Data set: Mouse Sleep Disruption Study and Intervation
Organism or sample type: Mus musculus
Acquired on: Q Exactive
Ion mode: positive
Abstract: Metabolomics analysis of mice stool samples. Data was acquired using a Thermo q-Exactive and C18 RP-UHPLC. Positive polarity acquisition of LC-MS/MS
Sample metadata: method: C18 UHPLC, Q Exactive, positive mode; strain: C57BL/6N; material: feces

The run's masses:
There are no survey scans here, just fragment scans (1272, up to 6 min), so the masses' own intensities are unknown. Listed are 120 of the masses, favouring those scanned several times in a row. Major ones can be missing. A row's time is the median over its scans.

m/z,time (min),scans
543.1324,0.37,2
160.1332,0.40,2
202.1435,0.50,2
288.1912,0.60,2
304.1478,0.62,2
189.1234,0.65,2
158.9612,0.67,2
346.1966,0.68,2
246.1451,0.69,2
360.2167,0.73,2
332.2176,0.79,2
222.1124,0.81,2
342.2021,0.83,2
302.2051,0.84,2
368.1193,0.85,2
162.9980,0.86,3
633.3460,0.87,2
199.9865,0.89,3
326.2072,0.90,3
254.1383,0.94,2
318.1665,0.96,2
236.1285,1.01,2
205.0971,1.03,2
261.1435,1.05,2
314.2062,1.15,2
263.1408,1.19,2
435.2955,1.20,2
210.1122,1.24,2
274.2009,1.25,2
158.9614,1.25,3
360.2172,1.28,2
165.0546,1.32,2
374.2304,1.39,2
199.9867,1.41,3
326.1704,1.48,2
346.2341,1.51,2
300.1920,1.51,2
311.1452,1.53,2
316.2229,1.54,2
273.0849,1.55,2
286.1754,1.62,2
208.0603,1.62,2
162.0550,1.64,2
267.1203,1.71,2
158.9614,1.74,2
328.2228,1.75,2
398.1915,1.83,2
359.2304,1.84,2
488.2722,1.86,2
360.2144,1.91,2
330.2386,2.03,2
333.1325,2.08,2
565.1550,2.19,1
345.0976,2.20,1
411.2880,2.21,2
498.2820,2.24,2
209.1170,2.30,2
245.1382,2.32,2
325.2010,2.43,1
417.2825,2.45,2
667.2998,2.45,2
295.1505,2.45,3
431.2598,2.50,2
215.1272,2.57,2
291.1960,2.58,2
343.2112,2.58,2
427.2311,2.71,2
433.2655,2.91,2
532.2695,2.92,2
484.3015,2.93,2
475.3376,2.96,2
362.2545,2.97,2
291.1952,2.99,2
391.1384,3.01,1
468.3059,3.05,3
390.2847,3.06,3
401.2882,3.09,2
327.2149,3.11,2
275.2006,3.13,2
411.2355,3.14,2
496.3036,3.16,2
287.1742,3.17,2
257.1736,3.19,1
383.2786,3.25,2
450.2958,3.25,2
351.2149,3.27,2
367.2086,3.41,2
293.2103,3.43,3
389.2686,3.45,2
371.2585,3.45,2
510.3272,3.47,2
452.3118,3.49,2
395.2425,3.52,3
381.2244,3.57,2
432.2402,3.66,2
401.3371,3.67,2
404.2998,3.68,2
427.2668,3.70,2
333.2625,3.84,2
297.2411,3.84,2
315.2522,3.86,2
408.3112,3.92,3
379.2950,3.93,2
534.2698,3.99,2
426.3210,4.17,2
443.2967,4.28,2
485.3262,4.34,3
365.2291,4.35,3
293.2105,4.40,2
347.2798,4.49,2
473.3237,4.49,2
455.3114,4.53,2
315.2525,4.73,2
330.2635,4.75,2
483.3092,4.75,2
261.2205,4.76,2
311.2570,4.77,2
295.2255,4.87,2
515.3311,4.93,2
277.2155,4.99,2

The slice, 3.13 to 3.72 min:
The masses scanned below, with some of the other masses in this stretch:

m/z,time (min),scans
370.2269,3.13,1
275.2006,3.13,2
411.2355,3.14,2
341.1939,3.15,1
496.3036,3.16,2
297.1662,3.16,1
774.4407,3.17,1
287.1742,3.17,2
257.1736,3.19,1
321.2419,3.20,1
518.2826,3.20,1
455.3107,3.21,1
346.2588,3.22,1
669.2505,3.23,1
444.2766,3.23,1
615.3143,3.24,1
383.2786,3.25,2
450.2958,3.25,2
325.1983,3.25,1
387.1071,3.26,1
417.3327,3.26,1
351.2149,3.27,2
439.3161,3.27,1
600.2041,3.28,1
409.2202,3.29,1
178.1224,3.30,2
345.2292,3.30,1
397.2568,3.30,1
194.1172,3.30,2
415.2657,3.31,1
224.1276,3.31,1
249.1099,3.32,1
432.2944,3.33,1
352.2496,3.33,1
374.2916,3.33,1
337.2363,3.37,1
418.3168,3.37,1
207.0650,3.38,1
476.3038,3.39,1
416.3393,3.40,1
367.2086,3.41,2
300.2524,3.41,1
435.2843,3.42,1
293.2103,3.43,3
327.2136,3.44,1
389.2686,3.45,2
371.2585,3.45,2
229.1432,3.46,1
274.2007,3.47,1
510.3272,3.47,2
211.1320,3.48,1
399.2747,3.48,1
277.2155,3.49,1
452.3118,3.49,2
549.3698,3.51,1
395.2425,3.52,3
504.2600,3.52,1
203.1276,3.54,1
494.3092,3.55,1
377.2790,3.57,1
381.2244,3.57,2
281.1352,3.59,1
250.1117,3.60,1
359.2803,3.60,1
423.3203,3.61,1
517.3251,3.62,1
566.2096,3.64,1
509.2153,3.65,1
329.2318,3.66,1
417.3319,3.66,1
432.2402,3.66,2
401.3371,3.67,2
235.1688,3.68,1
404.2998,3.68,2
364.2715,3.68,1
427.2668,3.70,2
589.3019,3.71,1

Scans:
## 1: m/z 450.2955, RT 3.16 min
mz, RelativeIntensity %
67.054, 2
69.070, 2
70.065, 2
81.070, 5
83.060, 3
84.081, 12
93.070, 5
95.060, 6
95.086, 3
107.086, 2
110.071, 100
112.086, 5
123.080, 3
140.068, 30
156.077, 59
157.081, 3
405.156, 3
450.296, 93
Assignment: C24H40N3O5+; most likely C24H39N3O5 as [M+H]+. No structure assigned. (p = 0.90). Likely class: Carboxylic acids and derivatives.
Assigned peaks: 450.296 = C24H40N3O5+ precursor | 156.077 = C6H10N3O2+ | 112.086 = C5H10N3+ | 110.071 = C5H8N3+ | 95.060 = C5H7N2+ | 93.070 = C7H9+ | 84.081 = C5H10N+ | 81.070 = C6H9+

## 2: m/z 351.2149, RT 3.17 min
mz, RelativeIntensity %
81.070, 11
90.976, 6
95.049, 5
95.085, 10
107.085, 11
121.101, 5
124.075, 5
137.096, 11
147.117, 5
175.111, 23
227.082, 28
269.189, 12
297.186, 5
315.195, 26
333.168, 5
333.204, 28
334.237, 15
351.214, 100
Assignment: Mass differences fit H2O to 333.204, 2 H2O to 315.195. Small ions: 147.117 C11H15+, 107.085 C8H11+, 95.085 C7H11+, 81.070 C6H9+. Formula: undetermined. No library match.

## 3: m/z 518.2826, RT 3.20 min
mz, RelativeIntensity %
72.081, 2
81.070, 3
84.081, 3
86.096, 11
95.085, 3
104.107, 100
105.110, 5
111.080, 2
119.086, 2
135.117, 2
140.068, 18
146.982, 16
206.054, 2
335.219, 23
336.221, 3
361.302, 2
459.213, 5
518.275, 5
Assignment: The ion is C25H41N3NaO7+. This ion alone may not settle the call. (p = 0.92).
Assigned peaks: 140.068 = C5H11NNaO2+ | 104.107 = C5H14NO+ | 86.096 = C5H12N+

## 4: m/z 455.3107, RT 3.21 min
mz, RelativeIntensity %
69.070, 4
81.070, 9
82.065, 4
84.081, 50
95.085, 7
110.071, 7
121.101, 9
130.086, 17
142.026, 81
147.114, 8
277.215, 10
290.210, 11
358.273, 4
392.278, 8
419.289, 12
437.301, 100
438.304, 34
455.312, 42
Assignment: Mass differences fit H2O to 437.301, 2 H2O to 419.289. Small ions: 95.085 C7H11+, 84.081 C5H10N+, 81.070 C6H9+. Possible markers: 84.081 (lysine or pipecolate immonium). Formula: undetermined. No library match.

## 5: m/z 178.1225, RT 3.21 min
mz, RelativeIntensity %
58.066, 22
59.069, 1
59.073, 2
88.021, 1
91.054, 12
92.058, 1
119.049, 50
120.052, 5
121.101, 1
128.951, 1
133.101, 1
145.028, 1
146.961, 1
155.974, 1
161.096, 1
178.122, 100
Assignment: The ion is C11H16NO+. (p = 1.00). Likely class: Benzene and substituted derivatives.
Assigned peaks: 178.122 = C11H16NO+ precursor | 119.049 = C8H7O+ (C3H9N lost) | 91.054 = C7H7+ (C4H9NO lost) | 58.066 = C3H8N+
Candidates for C11H16NO [M]+, with the chance of each: (3-formylphenyl)methyl-trimethylazanium, C[N+](C)(C)Cc1cccc(C=O)c1 0.34 | (2-formylphenyl)methyl-trimethylazanium, C[N+](C)(C)Cc1ccccc1C=O 0.27 | trimethyl(phenacyl)azanium, C[N+](C)(C)CC(=O)c1ccccc1 0.16 | (4-formylphenyl)methyl-trimethylazanium, C[N+](C)(C)Cc1ccc(C=O)cc1 0.04 | other 0.19

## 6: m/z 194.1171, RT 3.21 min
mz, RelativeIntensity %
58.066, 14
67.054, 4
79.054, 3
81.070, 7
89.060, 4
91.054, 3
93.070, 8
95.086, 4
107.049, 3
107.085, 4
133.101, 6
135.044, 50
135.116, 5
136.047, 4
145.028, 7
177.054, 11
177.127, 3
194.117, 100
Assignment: The ion is C11H16NO2+. (p = 1.00).
Assigned peaks: 194.117 = C11H16NO2+ precursor | 135.116 = C10H15+ (CHNO2 lost) | 135.044 = C8H7O2+ (C3H9N lost) | 133.101 = C10H13+ (CH3NO2 lost) | 107.085 = C8H11+ (C3H5NO2 lost) | 107.049 = C7H7O+ (C4H9NO lost) | 95.086 = C7H11+ (C4H5NO2 lost) | 93.070 = C7H9+ | 91.054 = C7H7+ | 81.070 = C6H9+ | 79.054 = C6H7+ | 67.054 = C5H7+ | 58.066 = C3H8N+
Candidates for C11H16NO2 [M]+, with the chance of each: (4-carboxyphenyl)methyl-trimethylazanium, C[N+](C)(C)Cc1ccc(C(=O)O)cc1 0.15 | other 0.85

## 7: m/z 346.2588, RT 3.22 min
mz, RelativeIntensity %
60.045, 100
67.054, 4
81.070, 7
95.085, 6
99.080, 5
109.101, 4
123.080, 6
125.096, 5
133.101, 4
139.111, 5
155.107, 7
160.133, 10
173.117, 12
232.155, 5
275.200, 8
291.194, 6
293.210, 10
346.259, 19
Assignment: Ion formula probably C18H36NO5+. A better scan would help confirm this. (p = 0.68).
Assigned peaks: 346.259 = C18H36NO5+ precursor | 293.210 = C18H29O3+ (2 H2O + NH3 lost) | 275.200 = C18H27O2+ | 232.155 = C11H22NO4+ | 173.117 = C9H17O3+ | 160.133 = C8H18NO2+ | 155.107 = C9H15O2+ | 139.111 = C9H15O+ | 133.101 = C10H13+ | 125.096 = C8H13O+ | 123.080 = C8H11O+ | 109.101 = C8H13+ | 99.080 = C6H11O+ | 95.085 = C7H11+ | 81.070 = C6H9+ | 67.054 = C5H7+ | 60.045 = C2H6NO+

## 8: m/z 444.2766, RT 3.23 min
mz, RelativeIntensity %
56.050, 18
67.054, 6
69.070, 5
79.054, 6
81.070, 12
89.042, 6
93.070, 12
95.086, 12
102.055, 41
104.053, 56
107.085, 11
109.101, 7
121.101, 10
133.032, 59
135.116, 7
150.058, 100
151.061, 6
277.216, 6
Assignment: Formula candidates: C23H42NO5S+, score 0.61. If C23H42NO5S+: assigned ions: 277.216 C18H29O2+, 150.058 C5H12NO2S+, 135.116 C10H15+, 133.032 C5H9O2S+, 109.101 C8H13+, 107.085 C8H11+, 104.053 C4H10NS+, 102.055 C4H8NO2+, 95.086 C7H11+, 93.070 C7H9+, 89.042 C4H9S+, 81.070 C6H9+, 79.054 C6H7+, 69.070 C5H9+, 67.054 C5H7+, 56.050 C3H6N+. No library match.

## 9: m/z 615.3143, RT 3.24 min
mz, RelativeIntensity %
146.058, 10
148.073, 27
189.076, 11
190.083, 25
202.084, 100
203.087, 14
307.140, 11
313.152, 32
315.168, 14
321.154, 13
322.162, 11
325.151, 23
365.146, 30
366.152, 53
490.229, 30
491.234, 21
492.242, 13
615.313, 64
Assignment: [M+Na]+ of C33H44N4O6; best candidate, uncertain: Urobilinogen, CCC1=C(C)C(Cc2[nH]c(Cc3[nH]c(CC4NC(=O)C(C)=C4CC)c(C)c3CCC(=O)O)c(CCC(=O)O)c2C)NC1=O. (p = 0.64). Likely class: Tetrapyrroles and derivatives.
Assigned peaks: 615.313 = C33H44N4NaO6+ precursor | 492.242 = C32H32N2O3+• | 491.234 = C32H31N2O3+ | 490.229 = C26H33N3NaO5+ | 322.162 = C15H25NNaO5+ | 202.084 = C10H13NNaO2+ | 190.083 = C9H13NNaO2+ | 148.073 = C7H11NNaO+ | 146.058 = C7H9NNaO+
Candidates for C33H44N4O6 [M+Na]+, with the chance of each: Urobilinogen, CCC1=C(C)C(Cc2[nH]c(Cc3[nH]c(CC4NC(=O)C(C)=C4CC)c(C)c3CCC(=O)O)c(CCC(=O)O)c2C)NC1=O 0.64 | CCC1=C(C)C(Cc2[nH]c(Cc3[nH]c(CC4NC(=O)C(CC)=C4C)c(C)c3CCC(=O)O)c(CCC(=O)O)c2C)NC1=O 0.04 | other 0.32

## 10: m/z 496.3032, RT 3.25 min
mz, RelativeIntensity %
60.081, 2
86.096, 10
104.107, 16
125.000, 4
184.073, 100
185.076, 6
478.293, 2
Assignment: [M+H]+ of PC 15:0, C23H46NO8P. (p = 0.95).
Assigned peaks: 184.073 = C5H15NO4P+ | 125.000 = C2H6O4P+ | 104.107 = C5H14NO+ | 86.096 = C5H12N+

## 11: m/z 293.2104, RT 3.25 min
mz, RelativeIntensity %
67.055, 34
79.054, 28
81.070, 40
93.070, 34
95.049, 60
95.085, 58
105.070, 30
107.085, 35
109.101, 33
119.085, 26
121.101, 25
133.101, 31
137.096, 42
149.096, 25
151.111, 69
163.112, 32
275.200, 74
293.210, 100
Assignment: The ion is C18H29O3+. (p = 1.00). Likely class: Fatty Acyls.
Assigned peaks: 293.210 = C18H29O3+ precursor | 275.200 = C18H27O2+ (H2O lost) | 163.112 = C11H15O+ | 151.111 = C10H15O+ | 149.096 = C10H13O+ | 137.096 = C9H13O+ | 133.101 = C10H13+ | 119.085 = C9H11+ | 109.101 = C8H13+ | 107.085 = C8H11+ | 105.070 = C8H9+ | 95.085 = C7H11+ | 95.049 = C6H7O+ | 93.070 = C7H9+ | 81.070 = C6H9+ | 79.054 = C6H7+ | 67.055 = C5H7+

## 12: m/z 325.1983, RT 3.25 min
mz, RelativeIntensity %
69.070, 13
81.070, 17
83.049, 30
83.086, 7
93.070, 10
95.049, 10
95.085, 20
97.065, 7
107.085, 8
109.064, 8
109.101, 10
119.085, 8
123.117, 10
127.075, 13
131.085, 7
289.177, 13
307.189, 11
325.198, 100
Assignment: Mass differences fit H2O to 307.189, 2 H2O to 289.177. Small ions: 131.085 C10H11+, 123.117 C9H15+, 119.085 C9H11+, 109.101 C8H13+, 107.085 C8H11+, 95.085 C7H11+, 93.070 C7H9+, 83.086 C6H11+, 81.070 C6H9+, 69.070 C5H9+. Formula candidates: C16H30NaO5+, score 0.27. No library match.

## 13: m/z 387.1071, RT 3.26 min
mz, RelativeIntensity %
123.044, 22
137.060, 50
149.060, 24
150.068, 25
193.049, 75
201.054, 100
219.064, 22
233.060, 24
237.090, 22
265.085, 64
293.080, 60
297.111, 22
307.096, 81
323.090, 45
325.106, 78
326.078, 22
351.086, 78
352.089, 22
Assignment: Mass differences fit 2 H2O to 351.086, CH2O2 + H2O to 323.090. Formula: undetermined. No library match.

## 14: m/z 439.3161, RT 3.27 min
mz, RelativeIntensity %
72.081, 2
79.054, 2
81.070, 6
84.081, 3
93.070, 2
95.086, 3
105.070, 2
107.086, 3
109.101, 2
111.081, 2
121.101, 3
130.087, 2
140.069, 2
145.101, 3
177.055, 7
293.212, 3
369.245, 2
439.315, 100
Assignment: Ion formula probably C22H44N2NaO5+. This ion alone may not settle the call. (p = 0.89).
Assigned peaks: 439.315 = C22H44N2NaO5+ precursor | 177.055 = C10H9O3+ | 145.101 = C11H13+ | 140.069 = C5H11NNaO2+ | 130.087 = C6H12NO2+ | 111.081 = C7H11O+ | 109.101 = C8H13+ | 107.086 = C8H11+ | 105.070 = C8H9+ | 95.086 = C7H11+ | 93.070 = C7H9+ | 84.081 = C5H10N+ | 81.070 = C6H9+ | 79.054 = C6H7+ | 72.081 = C4H10N+

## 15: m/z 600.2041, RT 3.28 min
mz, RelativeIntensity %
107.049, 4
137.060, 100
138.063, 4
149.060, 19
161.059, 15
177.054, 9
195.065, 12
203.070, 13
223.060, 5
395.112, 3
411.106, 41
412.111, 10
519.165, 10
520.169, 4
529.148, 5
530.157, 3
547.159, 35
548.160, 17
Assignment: C30H34NO12+; most likely C30H30O12 as [M+NH4]+. No structure assigned. (p = 0.90).
Assigned peaks: 547.159 = C30H27O10+ (2 H2O + NH3 lost) | 529.148 = C30H25O9+ | 519.165 = C29H27O9+ | 411.106 = C22H19O8+ | 223.060 = C11H11O5+ | 203.070 = C12H11O3+ | 195.065 = C10H11O4+ | 177.054 = C10H9O3+ | 161.059 = C10H9O2+ | 149.060 = C9H9O2+ | 137.060 = C8H9O2+

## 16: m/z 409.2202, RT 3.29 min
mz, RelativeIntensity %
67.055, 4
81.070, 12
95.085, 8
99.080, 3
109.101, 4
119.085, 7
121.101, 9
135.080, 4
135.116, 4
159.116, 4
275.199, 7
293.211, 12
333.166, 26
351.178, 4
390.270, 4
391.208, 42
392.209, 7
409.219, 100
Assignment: Mass differences fit H2O to 391.208. Formula candidates: C20H34NaO7+, score 0.61. The first would be C20H34O7 as [M+Na]+. If C20H34NaO7+: assigned ions: 391.208 C20H32NaO6+, 333.166 C17H26NaO5+, 293.211 C18H29O3+, 159.116 C12H15+, 135.116 C10H15+, 135.080 C9H11O+, 119.085 C9H11+, 109.101 C8H13+, 99.080 C6H11O+, 95.085 C7H11+, 81.070 C6H9+, 67.055 C5H7+. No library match.

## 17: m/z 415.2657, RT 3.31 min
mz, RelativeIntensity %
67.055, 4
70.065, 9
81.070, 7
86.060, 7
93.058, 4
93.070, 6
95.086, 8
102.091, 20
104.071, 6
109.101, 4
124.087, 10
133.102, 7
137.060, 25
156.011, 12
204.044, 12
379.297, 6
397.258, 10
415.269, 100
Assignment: Small ions: 133.102 C10H13+, 109.101 C8H13+, 104.071 C4H10NO2+, 95.086 C7H11+, 93.070 C7H9+, 86.060 C4H8NO+, 81.070 C6H9+, 70.065 C4H8N+, 67.055 C5H7+. Possible markers: 70.065 (proline immonium). Formula: undetermined. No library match.

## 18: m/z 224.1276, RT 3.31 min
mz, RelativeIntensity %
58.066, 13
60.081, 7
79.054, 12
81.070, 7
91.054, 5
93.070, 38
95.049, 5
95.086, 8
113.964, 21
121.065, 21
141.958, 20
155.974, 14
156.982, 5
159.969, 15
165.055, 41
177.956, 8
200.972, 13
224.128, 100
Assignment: The ion is C12H18NO3+. (p = 1.00).
Assigned peaks: 224.128 = C12H18NO3+ precursor | 165.055 = C9H9O3+ (C3H9N lost) | 121.065 = C8H9O+ | 95.086 = C7H11+ | 95.049 = C6H7O+ | 93.070 = C7H9+ | 91.054 = C7H7+ | 81.070 = C6H9+ | 79.054 = C6H7+ | 60.081 = C3H10N+ | 58.066 = C3H8N+

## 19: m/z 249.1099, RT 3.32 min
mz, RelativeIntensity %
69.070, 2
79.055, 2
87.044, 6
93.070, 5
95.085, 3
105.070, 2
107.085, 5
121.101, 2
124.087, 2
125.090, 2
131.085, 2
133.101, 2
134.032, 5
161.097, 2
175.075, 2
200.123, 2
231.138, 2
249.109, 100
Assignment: Ion formula probably C12H18NaO4+. (p = 0.52).
Assigned peaks: 249.109 = C12H18NaO4+ precursor | 175.075 = C11H11O2+ | 161.097 = C11H13O+ | 133.101 = C10H13+ | 131.085 = C10H11+ | 107.085 = C8H11+ | 105.070 = C8H9+ | 95.085 = C7H11+ | 93.070 = C7H9+ | 87.044 = C4H7O2+ | 79.055 = C6H7+ | 69.070 = C5H9+

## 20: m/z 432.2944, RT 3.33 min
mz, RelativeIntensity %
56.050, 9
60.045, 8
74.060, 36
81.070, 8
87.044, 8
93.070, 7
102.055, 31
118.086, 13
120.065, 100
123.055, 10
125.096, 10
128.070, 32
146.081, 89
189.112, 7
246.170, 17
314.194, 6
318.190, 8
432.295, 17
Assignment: Ion formula probably C22H42NO7+. A better scan would help confirm this. (p = 0.55).
Assigned peaks: 432.295 = C22H42NO7+ precursor | 318.190 = C15H28NO6+ | 314.194 = C16H28NO5+ | 246.170 = C12H24NO4+ | 189.112 = C9H17O4+ | 146.081 = C6H12NO3+ | 128.070 = C6H10NO2+ | 125.096 = C8H13O+ | 120.065 = C4H10NO3+ | 118.086 = C5H12NO2+ | 102.055 = C4H8NO2+ | 93.070 = C7H9+ | 87.044 = C4H7O2+ | 81.070 = C6H9+ | 74.060 = C3H8NO+ | 60.045 = C2H6NO+ | 56.050 = C3H6N+

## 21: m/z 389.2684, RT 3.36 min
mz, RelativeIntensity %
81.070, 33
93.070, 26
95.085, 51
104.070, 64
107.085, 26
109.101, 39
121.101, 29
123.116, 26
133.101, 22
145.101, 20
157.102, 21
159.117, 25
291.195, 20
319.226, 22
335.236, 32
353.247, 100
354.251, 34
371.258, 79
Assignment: Ion formula probably C24H37O4+. (p = 0.76). Likely class: Steroids and steroid derivatives.
Assigned peaks: 371.258 = C24H35O3+ (H2O lost) | 353.247 = C24H33O2+ (2 H2O lost) | 335.236 = C24H31O+ (3 H2O lost) | 319.226 = C20H31O3+ (C4H6O lost) | 291.195 = C18H27O3+ (C6H10O lost) | 159.117 = C12H15+ | 157.102 = C12H13+ | 145.101 = C11H13+ | 133.101 = C10H13+ | 123.116 = C9H15+ | 109.101 = C8H13+ | 107.085 = C8H11+ | 95.085 = C7H11+ | 93.070 = C7H9+ | 81.070 = C6H9+

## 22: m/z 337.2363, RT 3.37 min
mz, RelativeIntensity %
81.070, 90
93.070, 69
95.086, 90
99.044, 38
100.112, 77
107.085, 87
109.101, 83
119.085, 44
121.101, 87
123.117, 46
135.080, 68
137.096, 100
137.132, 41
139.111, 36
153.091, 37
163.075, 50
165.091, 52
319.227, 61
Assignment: Mass differences fit H2O to 319.227. Small ions: 137.132 C10H17+, 123.117 C9H15+, 119.085 C9H11+, 109.101 C8H13+, 107.085 C8H11+, 100.112 C6H14N+, 95.086 C7H11+, 93.070 C7H9+, 81.070 C6H9+. Formula: undetermined. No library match.

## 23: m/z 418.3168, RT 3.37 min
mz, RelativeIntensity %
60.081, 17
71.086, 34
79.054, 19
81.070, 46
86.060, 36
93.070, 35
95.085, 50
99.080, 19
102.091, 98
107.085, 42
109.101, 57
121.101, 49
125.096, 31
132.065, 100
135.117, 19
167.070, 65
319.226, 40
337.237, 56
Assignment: Ion formula probably C22H44NO6+. (p = 0.53).
Assigned peaks: 337.237 = C20H33O4+ | 319.226 = C20H31O3+ | 167.070 = C9H11O3+ | 135.117 = C10H15+ | 132.065 = C5H10NO3+ | 125.096 = C8H13O+ | 109.101 = C8H13+ | 107.085 = C8H11+ | 102.091 = C5H12NO+ | 99.080 = C6H11O+ | 95.085 = C7H11+ | 93.070 = C7H9+ | 86.060 = C4H8NO+ | 81.070 = C6H9+ | 79.054 = C6H7+ | 71.086 = C5H11+ | 60.081 = C3H10N+

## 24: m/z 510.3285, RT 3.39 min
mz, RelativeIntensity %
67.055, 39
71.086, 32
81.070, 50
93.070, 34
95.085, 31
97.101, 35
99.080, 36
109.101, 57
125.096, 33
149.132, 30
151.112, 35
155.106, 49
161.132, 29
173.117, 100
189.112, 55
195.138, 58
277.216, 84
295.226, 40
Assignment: The ion is C24H48NO10+. (p = 0.90).
Assigned peaks: 277.216 = C18H29O2+ | 195.138 = C12H19O2+ | 189.112 = C9H17O4+ | 173.117 = C9H17O3+ | 161.132 = C12H17+ | 155.106 = C9H15O2+ | 151.112 = C10H15O+ | 149.132 = C11H17+ | 125.096 = C8H13O+ | 109.101 = C8H13+ | 99.080 = C6H11O+ | 97.101 = C7H13+ | 95.085 = C7H11+ | 93.070 = C7H9+ | 81.070 = C6H9+ | 71.086 = C5H11+ | 67.055 = C5H7+

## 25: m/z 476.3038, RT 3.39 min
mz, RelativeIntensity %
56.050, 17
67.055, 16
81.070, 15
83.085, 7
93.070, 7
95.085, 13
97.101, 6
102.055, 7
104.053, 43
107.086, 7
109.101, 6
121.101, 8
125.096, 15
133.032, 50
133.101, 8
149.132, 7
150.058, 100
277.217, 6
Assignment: Small ions: 149.132 C11H17+, 133.101 C10H13+, 109.101 C8H13+, 107.086 C8H11+, 102.055 C4H8NO2+, 97.101 C7H13+, 95.085 C7H11+, 93.070 C7H9+, 83.085 C6H11+, 81.070 C6H9+, 67.055 C5H7+, 56.050 C3H6N+. Formula candidates: C24H46NO6S+, score 0.41. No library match.

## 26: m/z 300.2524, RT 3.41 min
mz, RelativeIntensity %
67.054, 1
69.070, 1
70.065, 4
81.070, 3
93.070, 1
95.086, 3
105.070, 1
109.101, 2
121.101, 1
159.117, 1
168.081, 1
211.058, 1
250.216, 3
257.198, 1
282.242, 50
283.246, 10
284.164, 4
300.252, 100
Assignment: C17H34NO3+; most likely C17H33NO3 as [M+H]+. No structure assigned. (p = 0.93).
Assigned peaks: 300.252 = C17H34NO3+ precursor | 282.242 = C17H32NO2+ (H2O lost) | 250.216 = C16H28NO+ | 109.101 = C8H13+ | 95.086 = C7H11+ | 81.070 = C6H9+ | 70.065 = C4H8N+

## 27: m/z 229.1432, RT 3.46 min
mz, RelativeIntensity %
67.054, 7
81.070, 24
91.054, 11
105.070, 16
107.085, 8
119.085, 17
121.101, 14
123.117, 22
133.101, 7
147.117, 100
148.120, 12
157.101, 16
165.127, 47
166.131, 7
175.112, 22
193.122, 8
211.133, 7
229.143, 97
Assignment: C12H20O4, [M+H]+: FA 12:2;O2 or an isomer (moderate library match). The places of the oxygens and of any double bond are not determined. (fatty acid).
Assigned peaks: 229.143 = C12H21O4+ precursor | 193.122 = C12H17O2+ (2 H2O lost) | 175.112 = C12H15O+ (3 H2O lost) | 165.127 = C11H17O+ (CH2O2 + H2O lost) | 157.101 = C12H13+ | 147.117 = C11H15+ | 133.101 = C10H13+ | 123.117 = C9H15+ | 119.085 = C9H11+ | 107.085 = C8H11+ | 105.070 = C8H9+ | 91.054 = C7H7+ | 81.070 = C6H9+ | 67.054 = C5H7+

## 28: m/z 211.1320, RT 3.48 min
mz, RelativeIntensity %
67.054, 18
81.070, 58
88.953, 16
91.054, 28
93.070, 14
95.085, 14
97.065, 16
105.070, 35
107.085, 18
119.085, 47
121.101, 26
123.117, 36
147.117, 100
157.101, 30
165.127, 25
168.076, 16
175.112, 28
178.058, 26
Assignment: Appears at about the same time as scan 27, and the two masses fit one molecule, C12H20O4, as [M+H]+ there and [M+H-H2O]+ here. So this ion is probably C12H19O3+.
Assigned peaks: 175.112 = C12H15O+ (2 H2O lost) | 165.127 = C11H17O+ (CH2O2 lost) | 157.101 = C12H13+ (3 H2O lost) | 147.117 = C11H15+ (CH2O2 + H2O lost) | 123.117 = C9H15+ (C3H4O3 lost) | 119.085 = C9H11+ (C3H8O3 lost) | 107.085 = C8H11+ | 105.070 = C8H9+ | 97.065 = C6H9O+ | 95.085 = C7H11+ | 93.070 = C7H9+ | 91.054 = C7H7+ | 81.070 = C6H9+ | 67.054 = C5H7+

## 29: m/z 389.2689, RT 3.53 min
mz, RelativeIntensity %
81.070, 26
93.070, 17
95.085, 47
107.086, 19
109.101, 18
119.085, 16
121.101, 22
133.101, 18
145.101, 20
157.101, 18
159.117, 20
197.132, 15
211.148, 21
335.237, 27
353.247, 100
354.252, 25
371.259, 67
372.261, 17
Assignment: The ion is C24H37O4+. (p = 1.00). Likely class: Steroids and steroid derivatives.
Assigned peaks: 371.259 = C24H35O3+ (H2O lost) | 353.247 = C24H33O2+ (2 H2O lost) | 335.237 = C24H31O+ (3 H2O lost) | 211.148 = C16H19+ | 197.132 = C15H17+ | 159.117 = C12H15+ | 157.101 = C12H13+ | 145.101 = C11H13+ | 133.101 = C10H13+ | 119.085 = C9H11+ | 109.101 = C8H13+ | 107.086 = C8H11+ | 95.085 = C7H11+ | 93.070 = C7H9+ | 81.070 = C6H9+

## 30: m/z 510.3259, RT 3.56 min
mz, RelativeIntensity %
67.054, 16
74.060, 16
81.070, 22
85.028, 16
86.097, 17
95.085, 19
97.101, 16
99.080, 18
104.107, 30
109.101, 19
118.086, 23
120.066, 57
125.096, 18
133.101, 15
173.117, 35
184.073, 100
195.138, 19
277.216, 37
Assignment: Small ions: 133.101 C10H13+, 120.066 C4H10NO3+, 118.086 C5H12NO2+, 109.101 C8H13+, 104.107 C5H14NO+, 97.101 C7H13+, 95.085 C7H11+, 86.097 C5H12N+, 85.028 C4H5O2+, 81.070 C6H9+, 74.060 C3H8NO+, 67.054 C5H7+. Possible markers: 104.107 (choline). Formula candidates: C28H48NO5S+, score 0.19. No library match.

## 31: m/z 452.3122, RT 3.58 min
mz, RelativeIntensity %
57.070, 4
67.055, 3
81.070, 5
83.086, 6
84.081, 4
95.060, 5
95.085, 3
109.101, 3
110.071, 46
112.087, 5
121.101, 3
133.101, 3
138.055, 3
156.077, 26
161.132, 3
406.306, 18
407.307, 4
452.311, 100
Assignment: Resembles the [M+H-H2O]+ spectrum of His-CA (CC(CCC(=O)NC(Cc1c[nH]cn1)C(=O)O)C1CCC2C3C(O)CC4CC(O)CCC4(C)C3CC(O)C12C, m/z 528.3432); the precursor differs by -C6H4. Ion formula C24H42N3O5+. The link is tentative.
Assigned peaks: 452.311 = C24H42N3O5+ precursor | 161.132 = C12H17+ | 156.077 = C6H10N3O2+ | 133.101 = C10H13+ | 112.087 = C5H10N3+ | 110.071 = C5H8N3+ | 109.101 = C8H13+ | 95.085 = C7H11+ | 95.060 = C5H7N2+ | 83.086 = C6H11+ | 81.070 = C6H9+ | 67.055 = C5H7+ | 57.070 = C4H9+

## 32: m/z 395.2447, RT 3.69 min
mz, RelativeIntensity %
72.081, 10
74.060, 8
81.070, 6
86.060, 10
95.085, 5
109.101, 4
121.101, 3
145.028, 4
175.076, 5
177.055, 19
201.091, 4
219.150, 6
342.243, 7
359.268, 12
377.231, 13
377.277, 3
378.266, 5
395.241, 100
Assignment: Mass differences fit HCl to 359.268. Small ions: 109.101 C8H13+, 95.085 C7H11+, 86.060 C4H8NO+, 81.070 C6H9+, 74.060 C3H8NO+, 72.081 C4H10N+. Formula: undetermined. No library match.

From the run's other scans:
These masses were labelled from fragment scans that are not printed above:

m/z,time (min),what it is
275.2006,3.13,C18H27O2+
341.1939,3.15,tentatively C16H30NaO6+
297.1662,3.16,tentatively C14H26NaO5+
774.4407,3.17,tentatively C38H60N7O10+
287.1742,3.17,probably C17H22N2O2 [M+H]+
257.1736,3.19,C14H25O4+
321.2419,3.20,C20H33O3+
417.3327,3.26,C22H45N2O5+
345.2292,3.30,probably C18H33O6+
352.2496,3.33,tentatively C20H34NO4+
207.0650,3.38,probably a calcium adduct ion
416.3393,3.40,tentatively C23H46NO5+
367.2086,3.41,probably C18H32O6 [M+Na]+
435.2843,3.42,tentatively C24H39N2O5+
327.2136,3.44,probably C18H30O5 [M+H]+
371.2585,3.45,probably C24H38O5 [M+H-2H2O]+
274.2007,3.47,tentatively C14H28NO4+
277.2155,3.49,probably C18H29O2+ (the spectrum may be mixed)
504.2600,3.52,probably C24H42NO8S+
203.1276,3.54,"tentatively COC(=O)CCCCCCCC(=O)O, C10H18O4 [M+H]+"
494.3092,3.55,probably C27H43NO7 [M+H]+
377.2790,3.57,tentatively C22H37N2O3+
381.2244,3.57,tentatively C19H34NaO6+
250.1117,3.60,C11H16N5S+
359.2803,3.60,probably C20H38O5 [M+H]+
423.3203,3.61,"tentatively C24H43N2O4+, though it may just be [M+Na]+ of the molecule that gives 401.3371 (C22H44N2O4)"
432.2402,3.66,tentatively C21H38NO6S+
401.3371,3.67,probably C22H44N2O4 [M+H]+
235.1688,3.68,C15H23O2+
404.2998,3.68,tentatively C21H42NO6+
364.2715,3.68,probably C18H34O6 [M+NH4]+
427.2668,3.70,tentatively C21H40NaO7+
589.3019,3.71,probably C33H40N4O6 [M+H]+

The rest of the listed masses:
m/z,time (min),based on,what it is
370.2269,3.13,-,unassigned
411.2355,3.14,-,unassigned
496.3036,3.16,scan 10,"PC 15:0, C23H46NO8P [M+H]+"
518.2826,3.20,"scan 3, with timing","probably C25H41N3NaO7+, though it may just be [M+Na]+ of the molecule that gives 496.3036 (PC 15:0)"
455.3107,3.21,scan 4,unassigned
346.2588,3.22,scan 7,tentatively C18H36NO5+
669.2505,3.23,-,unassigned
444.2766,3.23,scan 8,unassigned
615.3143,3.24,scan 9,"tentatively Urobilinogen, C33H44N4O6 [M+Na]+"
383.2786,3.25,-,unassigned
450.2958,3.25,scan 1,probably C24H39N3O5 [M+H]+
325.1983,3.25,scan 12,unassigned
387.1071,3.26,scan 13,unassigned
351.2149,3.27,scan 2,unassigned
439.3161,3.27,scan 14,tentatively C22H44N2NaO5+
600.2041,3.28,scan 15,probably C30H30O12 [M+NH4]+
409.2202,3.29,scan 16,unassigned
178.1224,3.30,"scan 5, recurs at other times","C11H16NO+ (perhaps background, or a peak's tail)"
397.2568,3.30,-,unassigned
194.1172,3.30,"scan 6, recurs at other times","C11H16NO2+ (perhaps background, or a peak's tail)"
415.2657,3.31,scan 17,unassigned
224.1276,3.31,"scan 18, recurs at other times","C12H18NO3+ (perhaps background, or a peak's tail)"
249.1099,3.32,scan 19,tentatively C12H18NaO4+
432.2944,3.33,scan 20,tentatively C22H42NO7+
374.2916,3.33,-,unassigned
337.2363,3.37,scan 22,unassigned
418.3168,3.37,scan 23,tentatively C22H44NO6+
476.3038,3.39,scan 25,unassigned
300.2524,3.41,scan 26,probably C17H33NO3 [M+H]+
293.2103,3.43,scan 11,C18H29O3+
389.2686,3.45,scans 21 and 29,tentatively C24H37O4+
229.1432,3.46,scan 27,"tentatively FA 12:2;O2 or an isomer, C12H20O4 [M+H]+"
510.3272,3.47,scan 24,C24H48NO10+
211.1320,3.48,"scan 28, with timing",probably [M+H-H2O]+ of the molecule that gives 229.1432 (tentatively FA 12:2;O2 or an isomer)
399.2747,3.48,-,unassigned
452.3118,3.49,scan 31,C24H42N3O5+
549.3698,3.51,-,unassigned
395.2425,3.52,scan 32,unassigned
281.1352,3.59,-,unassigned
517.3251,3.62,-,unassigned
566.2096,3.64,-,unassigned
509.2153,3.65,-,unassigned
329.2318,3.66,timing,probably [M+H-H2O]+ of the molecule that gives 364.2715 (C18H34O6)
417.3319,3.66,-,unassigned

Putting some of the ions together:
- At 3.46 min, 2 masses probably come from one molecule, tentatively FA 12:2;O2 or an isomer (C12H20O4): 229.1432 [M+H]+ and 211.1320 [M+H-H2O]+.
- At 3.68 min, 2 masses probably come from one molecule, C18H34O6: 364.2715 [M+NH4]+ and 329.2318 [M+H-H2O]+.